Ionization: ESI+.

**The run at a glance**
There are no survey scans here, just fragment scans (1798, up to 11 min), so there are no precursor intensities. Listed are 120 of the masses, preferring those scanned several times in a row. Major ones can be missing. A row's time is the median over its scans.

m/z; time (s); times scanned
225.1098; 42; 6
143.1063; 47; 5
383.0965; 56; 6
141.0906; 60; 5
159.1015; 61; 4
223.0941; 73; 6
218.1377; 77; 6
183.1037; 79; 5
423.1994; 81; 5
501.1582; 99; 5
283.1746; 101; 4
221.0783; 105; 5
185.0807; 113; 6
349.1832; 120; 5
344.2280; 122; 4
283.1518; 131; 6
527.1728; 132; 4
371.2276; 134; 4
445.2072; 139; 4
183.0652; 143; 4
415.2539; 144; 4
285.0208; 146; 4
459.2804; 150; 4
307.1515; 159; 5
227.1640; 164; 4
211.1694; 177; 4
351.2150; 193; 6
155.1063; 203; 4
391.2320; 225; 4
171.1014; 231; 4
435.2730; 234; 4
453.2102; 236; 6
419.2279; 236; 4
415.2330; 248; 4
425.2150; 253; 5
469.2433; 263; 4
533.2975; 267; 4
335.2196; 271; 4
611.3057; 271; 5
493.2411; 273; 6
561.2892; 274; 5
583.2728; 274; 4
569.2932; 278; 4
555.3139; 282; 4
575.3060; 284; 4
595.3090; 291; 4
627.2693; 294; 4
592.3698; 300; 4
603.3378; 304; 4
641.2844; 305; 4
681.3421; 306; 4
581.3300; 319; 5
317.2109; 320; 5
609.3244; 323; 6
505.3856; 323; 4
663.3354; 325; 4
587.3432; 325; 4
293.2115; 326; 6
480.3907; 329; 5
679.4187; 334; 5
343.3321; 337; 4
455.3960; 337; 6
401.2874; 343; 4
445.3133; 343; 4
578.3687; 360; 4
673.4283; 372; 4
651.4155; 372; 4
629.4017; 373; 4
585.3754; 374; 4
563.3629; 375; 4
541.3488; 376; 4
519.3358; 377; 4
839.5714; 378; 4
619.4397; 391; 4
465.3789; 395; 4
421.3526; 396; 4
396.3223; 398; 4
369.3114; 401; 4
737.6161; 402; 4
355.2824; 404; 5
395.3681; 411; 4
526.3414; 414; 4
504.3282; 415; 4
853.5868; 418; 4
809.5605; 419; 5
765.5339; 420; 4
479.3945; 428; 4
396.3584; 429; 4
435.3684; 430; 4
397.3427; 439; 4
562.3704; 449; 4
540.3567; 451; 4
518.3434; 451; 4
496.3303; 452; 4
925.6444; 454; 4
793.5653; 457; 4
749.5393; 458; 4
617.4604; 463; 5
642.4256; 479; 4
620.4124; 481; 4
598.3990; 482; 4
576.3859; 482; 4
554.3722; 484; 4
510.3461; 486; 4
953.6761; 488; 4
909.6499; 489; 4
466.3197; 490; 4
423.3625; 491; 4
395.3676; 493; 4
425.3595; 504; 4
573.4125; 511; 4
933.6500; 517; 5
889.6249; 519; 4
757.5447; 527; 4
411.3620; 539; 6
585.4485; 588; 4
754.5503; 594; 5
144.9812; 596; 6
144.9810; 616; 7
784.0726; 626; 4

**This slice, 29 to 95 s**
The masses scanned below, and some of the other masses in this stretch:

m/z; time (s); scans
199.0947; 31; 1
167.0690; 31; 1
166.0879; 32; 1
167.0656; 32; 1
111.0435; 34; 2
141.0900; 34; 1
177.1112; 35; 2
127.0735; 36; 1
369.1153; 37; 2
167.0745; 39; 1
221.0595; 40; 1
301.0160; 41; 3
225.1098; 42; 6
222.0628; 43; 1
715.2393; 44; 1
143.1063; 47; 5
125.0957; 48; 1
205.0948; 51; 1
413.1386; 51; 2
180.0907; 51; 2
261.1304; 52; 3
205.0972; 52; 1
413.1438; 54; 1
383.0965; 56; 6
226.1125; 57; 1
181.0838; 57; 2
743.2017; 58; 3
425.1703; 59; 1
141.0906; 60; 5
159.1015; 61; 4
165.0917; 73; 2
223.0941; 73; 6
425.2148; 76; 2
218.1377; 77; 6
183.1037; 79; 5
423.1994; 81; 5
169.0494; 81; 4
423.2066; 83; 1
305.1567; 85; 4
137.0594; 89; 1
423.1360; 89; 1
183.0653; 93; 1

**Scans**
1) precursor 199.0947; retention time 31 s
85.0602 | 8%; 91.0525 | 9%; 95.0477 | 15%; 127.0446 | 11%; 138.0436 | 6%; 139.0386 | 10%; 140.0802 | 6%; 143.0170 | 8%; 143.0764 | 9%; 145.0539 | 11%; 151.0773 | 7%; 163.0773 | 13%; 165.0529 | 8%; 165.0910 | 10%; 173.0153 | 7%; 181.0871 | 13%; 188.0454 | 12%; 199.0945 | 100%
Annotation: Ion formula probably C8H16NaO4+. A better scan would help confirm this.

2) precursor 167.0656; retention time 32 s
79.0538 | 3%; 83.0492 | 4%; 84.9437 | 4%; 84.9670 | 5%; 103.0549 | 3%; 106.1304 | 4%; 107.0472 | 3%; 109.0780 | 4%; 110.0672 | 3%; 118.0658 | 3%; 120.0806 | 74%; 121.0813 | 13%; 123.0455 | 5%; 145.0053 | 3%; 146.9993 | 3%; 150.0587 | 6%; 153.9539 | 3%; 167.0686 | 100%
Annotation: No annotation.

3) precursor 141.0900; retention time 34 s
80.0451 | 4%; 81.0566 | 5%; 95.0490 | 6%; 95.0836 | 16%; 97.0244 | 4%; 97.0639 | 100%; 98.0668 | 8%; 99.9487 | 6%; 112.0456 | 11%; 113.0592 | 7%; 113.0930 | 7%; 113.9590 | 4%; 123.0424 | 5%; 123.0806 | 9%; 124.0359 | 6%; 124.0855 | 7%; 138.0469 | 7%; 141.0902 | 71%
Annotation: Neutral losses: CH2O2 to 95.0836. By mass alone: 123.0806 C8H11O+, 95.0490 C6H7O+.

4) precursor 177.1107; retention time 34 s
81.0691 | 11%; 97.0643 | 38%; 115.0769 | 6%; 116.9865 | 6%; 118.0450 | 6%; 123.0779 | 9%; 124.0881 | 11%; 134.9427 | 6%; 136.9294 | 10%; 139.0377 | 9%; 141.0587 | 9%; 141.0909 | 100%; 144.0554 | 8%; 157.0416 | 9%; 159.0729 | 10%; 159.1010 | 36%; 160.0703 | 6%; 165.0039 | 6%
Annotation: Neutral losses: H2O to 159.1010.

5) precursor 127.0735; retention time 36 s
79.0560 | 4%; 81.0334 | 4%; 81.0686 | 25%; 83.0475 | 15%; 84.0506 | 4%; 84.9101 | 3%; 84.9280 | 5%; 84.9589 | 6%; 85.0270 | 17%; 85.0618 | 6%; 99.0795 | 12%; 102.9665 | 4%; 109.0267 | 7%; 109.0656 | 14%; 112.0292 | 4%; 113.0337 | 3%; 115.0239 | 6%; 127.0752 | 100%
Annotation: Neutral losses: CO to 99.0795, C2H2O to 85.0618, C3H6 to 85.0270, CH2O2 to 81.0686. By mass alone: 81.0334 C5H5O+.

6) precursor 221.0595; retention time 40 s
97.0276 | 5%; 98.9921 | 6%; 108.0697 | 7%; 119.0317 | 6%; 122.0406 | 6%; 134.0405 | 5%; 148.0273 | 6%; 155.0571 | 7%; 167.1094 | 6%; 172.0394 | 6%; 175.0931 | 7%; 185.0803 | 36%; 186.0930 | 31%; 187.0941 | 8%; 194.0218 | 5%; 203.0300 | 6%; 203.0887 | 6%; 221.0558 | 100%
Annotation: No annotation.

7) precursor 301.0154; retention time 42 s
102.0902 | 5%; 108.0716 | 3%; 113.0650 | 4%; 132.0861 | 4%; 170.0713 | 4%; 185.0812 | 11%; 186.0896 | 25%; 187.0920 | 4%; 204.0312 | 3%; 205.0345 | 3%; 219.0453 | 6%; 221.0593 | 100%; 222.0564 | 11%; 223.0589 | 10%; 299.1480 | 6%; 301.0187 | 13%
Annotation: Candidate ion formulas, none certain: C10H10ClN4O3S+ 0.24. Neutral losses: SO3 to 221.0593.

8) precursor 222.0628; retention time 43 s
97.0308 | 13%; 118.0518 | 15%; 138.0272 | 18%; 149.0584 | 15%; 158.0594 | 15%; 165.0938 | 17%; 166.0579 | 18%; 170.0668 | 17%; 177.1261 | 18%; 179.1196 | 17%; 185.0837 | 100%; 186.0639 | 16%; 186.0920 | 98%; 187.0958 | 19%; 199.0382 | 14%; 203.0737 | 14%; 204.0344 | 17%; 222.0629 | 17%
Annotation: Ion formula probably C10H10ClN4+. The selected precursor is its M+1 isotope peak.

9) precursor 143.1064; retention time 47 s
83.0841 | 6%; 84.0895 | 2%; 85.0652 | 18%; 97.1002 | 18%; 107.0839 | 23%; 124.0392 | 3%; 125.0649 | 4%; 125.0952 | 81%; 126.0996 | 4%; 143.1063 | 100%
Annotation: Likely formula C8H14O2 ([M+H]+, ion C8H15O2+). A better scan would help confirm this. (p = 0.91).
Fragment ions:
- 85.0652: C5H9O+ (loss of C3H6O)
- 97.1002: C7H13+ (loss of CH2O2)
- 125.0952: C8H13O+ (loss of H2O)
- 143.1063: precursor
Chance of each structure for C8H14O2 [M+H]+:
- CCCC1CCCC(=O)O1 (0.07)
- gamma-Octanolactone, CCCCC1CCC(=O)O1 (0.03)
- 4-hydroxy-6-methylhept-3-en-2-one, CC(=O)C=C(O)CC(C)C (0.03)
- other (0.87)

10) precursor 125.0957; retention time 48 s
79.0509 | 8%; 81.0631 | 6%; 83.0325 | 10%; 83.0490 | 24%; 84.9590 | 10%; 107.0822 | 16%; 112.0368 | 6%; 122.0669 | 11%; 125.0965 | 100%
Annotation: Ion formula probably C8H13O+.

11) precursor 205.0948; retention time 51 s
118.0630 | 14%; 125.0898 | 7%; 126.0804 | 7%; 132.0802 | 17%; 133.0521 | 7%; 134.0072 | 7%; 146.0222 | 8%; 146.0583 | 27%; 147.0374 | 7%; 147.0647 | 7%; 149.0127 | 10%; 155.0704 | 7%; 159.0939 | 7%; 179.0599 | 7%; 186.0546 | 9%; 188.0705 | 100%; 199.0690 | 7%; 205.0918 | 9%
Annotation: By mass alone: 132.0802 C9H10N+.

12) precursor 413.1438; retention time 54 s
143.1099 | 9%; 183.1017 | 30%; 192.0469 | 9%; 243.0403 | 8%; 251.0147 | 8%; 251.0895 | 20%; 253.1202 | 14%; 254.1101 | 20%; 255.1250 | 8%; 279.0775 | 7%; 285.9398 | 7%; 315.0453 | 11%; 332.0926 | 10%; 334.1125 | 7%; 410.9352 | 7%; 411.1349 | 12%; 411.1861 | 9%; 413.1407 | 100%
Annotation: Neutral losses: C6H10O5 to 251.0895.

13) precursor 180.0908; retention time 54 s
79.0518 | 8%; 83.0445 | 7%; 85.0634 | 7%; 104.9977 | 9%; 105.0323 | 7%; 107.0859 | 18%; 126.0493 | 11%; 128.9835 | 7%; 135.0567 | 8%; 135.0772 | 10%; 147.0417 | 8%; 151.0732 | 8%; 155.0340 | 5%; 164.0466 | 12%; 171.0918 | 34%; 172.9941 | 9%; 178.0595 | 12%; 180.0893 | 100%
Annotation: By mass alone: 107.0859 C8H11+.

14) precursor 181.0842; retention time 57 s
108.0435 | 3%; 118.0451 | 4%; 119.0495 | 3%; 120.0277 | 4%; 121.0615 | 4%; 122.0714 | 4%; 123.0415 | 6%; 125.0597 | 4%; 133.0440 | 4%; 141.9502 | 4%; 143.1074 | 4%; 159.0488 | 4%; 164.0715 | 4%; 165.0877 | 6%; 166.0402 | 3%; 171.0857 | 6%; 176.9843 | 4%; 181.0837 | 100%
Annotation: Ion formula probably C8H14NaO3+. A better scan would help confirm this.

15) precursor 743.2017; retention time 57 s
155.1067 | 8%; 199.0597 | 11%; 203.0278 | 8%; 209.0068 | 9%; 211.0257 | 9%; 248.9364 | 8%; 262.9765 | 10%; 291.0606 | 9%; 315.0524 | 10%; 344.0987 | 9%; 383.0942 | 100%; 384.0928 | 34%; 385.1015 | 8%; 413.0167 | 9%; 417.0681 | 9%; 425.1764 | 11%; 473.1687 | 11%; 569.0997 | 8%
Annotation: Ion formula probably C30H40NaO20+. A better scan would help confirm this. (p = 0.81).
Fragment ions:
- 155.1067: C9H15O2+
- 199.0597: C9H11O5+
- 209.0068: C9H5O6+
- 315.0524: C7H16NaO12+
- 383.0942: C15H20NaO10+
- 413.0167: C10H14NaO16+
- 425.1764: C19H30NaO9+
- 569.0997: C20H25O19+

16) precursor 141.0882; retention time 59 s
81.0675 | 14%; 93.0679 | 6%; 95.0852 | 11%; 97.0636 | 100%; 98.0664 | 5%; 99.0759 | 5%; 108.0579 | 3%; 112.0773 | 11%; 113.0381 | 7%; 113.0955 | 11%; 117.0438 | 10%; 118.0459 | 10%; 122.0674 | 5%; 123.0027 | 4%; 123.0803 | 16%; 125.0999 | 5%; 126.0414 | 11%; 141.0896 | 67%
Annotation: Neutral losses: C2H4O2 to 81.0675.

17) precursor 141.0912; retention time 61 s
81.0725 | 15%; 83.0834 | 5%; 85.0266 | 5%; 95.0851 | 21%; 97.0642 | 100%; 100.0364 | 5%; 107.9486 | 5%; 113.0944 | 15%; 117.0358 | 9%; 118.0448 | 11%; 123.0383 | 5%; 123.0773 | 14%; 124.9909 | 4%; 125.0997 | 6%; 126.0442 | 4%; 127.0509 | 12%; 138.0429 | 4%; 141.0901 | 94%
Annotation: Likely formula C8H12O2 ([M+H]+, ion C8H13O2+). A better scan would help confirm this. (p = 0.75).
Fragment ions:
- 95.0851: C7H11+ (loss of CH2O2)
- 97.0642: C6H9O+ (loss of C2H4O)
- 141.0901: precursor

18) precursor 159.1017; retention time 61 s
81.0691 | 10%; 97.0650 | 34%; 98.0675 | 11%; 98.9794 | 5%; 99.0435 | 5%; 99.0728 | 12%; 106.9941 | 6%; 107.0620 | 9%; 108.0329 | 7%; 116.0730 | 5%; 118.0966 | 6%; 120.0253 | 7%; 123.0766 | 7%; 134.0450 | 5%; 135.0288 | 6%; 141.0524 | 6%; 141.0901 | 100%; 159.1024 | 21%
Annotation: Likely formula C8H14O3 ([M+H]+, ion C8H15O3+). A better scan would help confirm this. (p = 0.92).
Fragment ions:
- 81.0691: C6H9+ (loss of C2H6O3)
- 97.0650: C6H9O+ (loss of C2H6O2)
- 99.0435: C5H7O2+ (loss of C3H8O)
- 141.0901: C8H13O2+ (loss of H2O)
- 159.1024: precursor

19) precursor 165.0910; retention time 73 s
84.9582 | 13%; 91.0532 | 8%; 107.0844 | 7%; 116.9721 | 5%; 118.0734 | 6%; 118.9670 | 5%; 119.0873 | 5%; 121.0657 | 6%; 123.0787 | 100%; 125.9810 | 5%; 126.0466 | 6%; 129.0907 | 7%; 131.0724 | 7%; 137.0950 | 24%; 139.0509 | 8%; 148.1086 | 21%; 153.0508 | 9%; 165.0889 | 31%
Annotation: Likely formula C10H12O2 ([M+H]+, ion C10H13O2+). Some main peaks are unassigned, so the spectrum may be mixed.

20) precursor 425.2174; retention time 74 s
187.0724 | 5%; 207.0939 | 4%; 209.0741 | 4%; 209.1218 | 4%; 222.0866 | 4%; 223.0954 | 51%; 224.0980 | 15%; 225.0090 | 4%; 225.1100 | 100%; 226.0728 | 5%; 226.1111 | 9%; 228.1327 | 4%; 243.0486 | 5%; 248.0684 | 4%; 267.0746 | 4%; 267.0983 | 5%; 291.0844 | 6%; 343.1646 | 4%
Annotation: Ion formula probably C23H29N4O4+. A better scan would help confirm this. (p = 0.78).
Fragment ions:
- 222.0866: C10H12N3O3+
- 223.0954: C12H15O4+
- 225.1100: C10H15N3O3+•
- 343.1646: C19H23N2O4+ (loss of C4H6N2)

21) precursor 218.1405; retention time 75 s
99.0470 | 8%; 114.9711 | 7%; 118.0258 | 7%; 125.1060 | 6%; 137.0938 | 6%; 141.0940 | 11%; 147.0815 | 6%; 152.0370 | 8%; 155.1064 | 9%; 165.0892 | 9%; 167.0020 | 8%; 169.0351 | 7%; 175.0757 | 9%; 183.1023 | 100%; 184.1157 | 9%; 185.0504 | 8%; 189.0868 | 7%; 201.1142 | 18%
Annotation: Neutral losses: NH3 to 201.1142, H2O + NH3 to 183.1023.

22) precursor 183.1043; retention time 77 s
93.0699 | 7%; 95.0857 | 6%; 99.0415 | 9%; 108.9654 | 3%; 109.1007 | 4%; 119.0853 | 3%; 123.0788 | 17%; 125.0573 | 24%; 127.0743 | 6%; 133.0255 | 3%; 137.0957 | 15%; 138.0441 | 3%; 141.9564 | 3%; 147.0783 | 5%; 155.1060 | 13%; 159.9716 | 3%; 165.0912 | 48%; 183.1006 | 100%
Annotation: Not annotated.

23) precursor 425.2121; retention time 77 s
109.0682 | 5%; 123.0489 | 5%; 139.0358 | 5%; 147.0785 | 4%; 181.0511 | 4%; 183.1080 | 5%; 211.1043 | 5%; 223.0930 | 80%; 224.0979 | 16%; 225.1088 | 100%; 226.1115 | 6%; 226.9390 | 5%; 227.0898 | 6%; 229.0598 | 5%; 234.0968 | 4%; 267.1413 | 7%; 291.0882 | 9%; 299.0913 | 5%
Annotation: Likely formula C20H34O8 ([M+Na]+, ion C20H34NaO8+). (p = 0.78).
Fragment ions:
- 139.0358: C5H8NaO3+
- 223.0930: C10H16NaO4+
- 225.1088: C10H18NaO4+

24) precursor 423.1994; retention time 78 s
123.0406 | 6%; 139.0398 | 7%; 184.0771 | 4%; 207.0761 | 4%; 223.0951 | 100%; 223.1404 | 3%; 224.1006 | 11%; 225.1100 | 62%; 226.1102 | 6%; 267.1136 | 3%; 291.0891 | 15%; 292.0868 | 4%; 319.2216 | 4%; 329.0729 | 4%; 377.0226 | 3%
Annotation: Ion formula probably C20H32NaO8+. (p = 0.86). Likely class: Macrolides and analogues.
Fragment ions:
- 123.0406: C5H8NaO2+
- 223.0951: C12H15O4+
- 225.1100: C10H18NaO4+

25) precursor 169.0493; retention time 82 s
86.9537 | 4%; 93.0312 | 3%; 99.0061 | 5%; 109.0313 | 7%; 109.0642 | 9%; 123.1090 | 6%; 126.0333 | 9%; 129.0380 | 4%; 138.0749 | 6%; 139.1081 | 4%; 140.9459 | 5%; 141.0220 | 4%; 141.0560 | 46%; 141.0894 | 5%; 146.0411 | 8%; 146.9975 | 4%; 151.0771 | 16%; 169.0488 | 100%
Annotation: Likely formula C8H8O4 ([M+H]+, ion C8H9O4+).

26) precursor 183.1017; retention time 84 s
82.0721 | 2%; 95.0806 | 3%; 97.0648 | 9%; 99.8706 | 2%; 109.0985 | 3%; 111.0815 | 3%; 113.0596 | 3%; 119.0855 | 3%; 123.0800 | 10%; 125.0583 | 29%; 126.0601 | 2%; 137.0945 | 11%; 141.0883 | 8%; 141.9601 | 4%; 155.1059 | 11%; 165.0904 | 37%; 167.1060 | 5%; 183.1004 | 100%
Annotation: Likely formula C10H14O3 ([M+H]+, ion C10H15O3+). A better scan would help confirm this. (p = 0.76).
Fragment ions:
- 97.0648: C6H9O+ (loss of C4H6O2)
- 113.0596: C6H9O2+ (loss of C4H6O)
- 119.0855: C9H11+ (loss of CH2O2 + H2O)
- 123.0800: C8H11O+ (loss of C2H4O2)
- 155.1059: C9H15O2+ (loss of CO)
- 165.0904: C10H13O2+ (loss of H2O)
- 183.1004: precursor

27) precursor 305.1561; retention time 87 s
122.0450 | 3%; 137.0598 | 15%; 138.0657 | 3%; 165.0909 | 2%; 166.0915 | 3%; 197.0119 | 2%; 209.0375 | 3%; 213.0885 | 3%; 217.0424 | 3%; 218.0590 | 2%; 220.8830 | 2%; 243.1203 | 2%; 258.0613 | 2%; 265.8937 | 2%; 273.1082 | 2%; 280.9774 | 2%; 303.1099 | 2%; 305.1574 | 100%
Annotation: Ion formula probably C12H26NaO7+. This ion alone may not settle the call.

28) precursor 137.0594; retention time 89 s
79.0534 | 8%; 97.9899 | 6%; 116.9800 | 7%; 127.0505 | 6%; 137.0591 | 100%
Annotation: Likely formula C8H8O2 ([M+H]+, ion C8H9O2+).

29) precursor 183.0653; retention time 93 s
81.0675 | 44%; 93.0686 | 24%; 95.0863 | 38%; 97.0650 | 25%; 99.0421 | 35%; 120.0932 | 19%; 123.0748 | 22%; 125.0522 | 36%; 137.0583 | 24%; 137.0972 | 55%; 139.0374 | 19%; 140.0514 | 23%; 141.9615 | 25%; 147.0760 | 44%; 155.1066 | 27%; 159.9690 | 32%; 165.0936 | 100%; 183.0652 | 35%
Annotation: Ion formula probably C9H11O4+.

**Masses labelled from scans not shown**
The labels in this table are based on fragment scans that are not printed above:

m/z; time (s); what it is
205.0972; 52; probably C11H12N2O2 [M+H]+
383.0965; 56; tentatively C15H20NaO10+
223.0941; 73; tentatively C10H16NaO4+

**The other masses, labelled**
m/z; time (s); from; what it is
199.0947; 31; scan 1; tentatively C8H16NaO4+
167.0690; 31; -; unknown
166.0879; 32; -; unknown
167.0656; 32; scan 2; unknown
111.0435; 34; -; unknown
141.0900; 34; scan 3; unknown
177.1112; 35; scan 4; unknown
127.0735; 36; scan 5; unknown
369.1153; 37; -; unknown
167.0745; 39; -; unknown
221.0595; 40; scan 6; unknown
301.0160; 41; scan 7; unknown
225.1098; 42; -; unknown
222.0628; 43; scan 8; perhaps an isotope peak of C10H10ClN4+
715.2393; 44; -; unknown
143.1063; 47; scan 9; probably C8H14O2 [M+H]+
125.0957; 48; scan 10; tentatively C8H13O+
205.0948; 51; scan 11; unknown
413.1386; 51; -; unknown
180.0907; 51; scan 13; unknown
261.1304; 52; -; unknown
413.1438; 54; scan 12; unknown
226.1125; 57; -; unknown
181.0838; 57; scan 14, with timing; probably [M+Na]+ of the molecule that gives 159.1015 (C8H14O3)
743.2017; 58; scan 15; tentatively C30H40NaO20+
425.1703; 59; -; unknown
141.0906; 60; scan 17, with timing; probably [M+H-H2O]+ of the molecule that gives 159.1015 (C8H14O3)
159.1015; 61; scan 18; probably C8H14O3 [M+H]+
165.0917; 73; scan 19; probably C10H12O2 [M+H]+ (the spectrum may be mixed)
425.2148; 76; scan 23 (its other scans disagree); probably C20H34O8 [M+Na]+
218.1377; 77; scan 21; unknown
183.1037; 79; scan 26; probably C10H14O3 [M+H]+
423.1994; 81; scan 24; tentatively C20H32NaO8+
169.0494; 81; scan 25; probably C8H8O4 [M+H]+
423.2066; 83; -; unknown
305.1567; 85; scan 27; tentatively C12H26NaO7+
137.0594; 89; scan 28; probably C8H8O2 [M+H]+
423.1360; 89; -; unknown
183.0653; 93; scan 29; tentatively C9H11O4+

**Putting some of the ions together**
- At 61 s, 3 masses probably come from one molecule, C8H14O3: 159.1015 [M+H]+, 181.0838 [M+Na]+ and 141.0906 [M+H-H2O]+.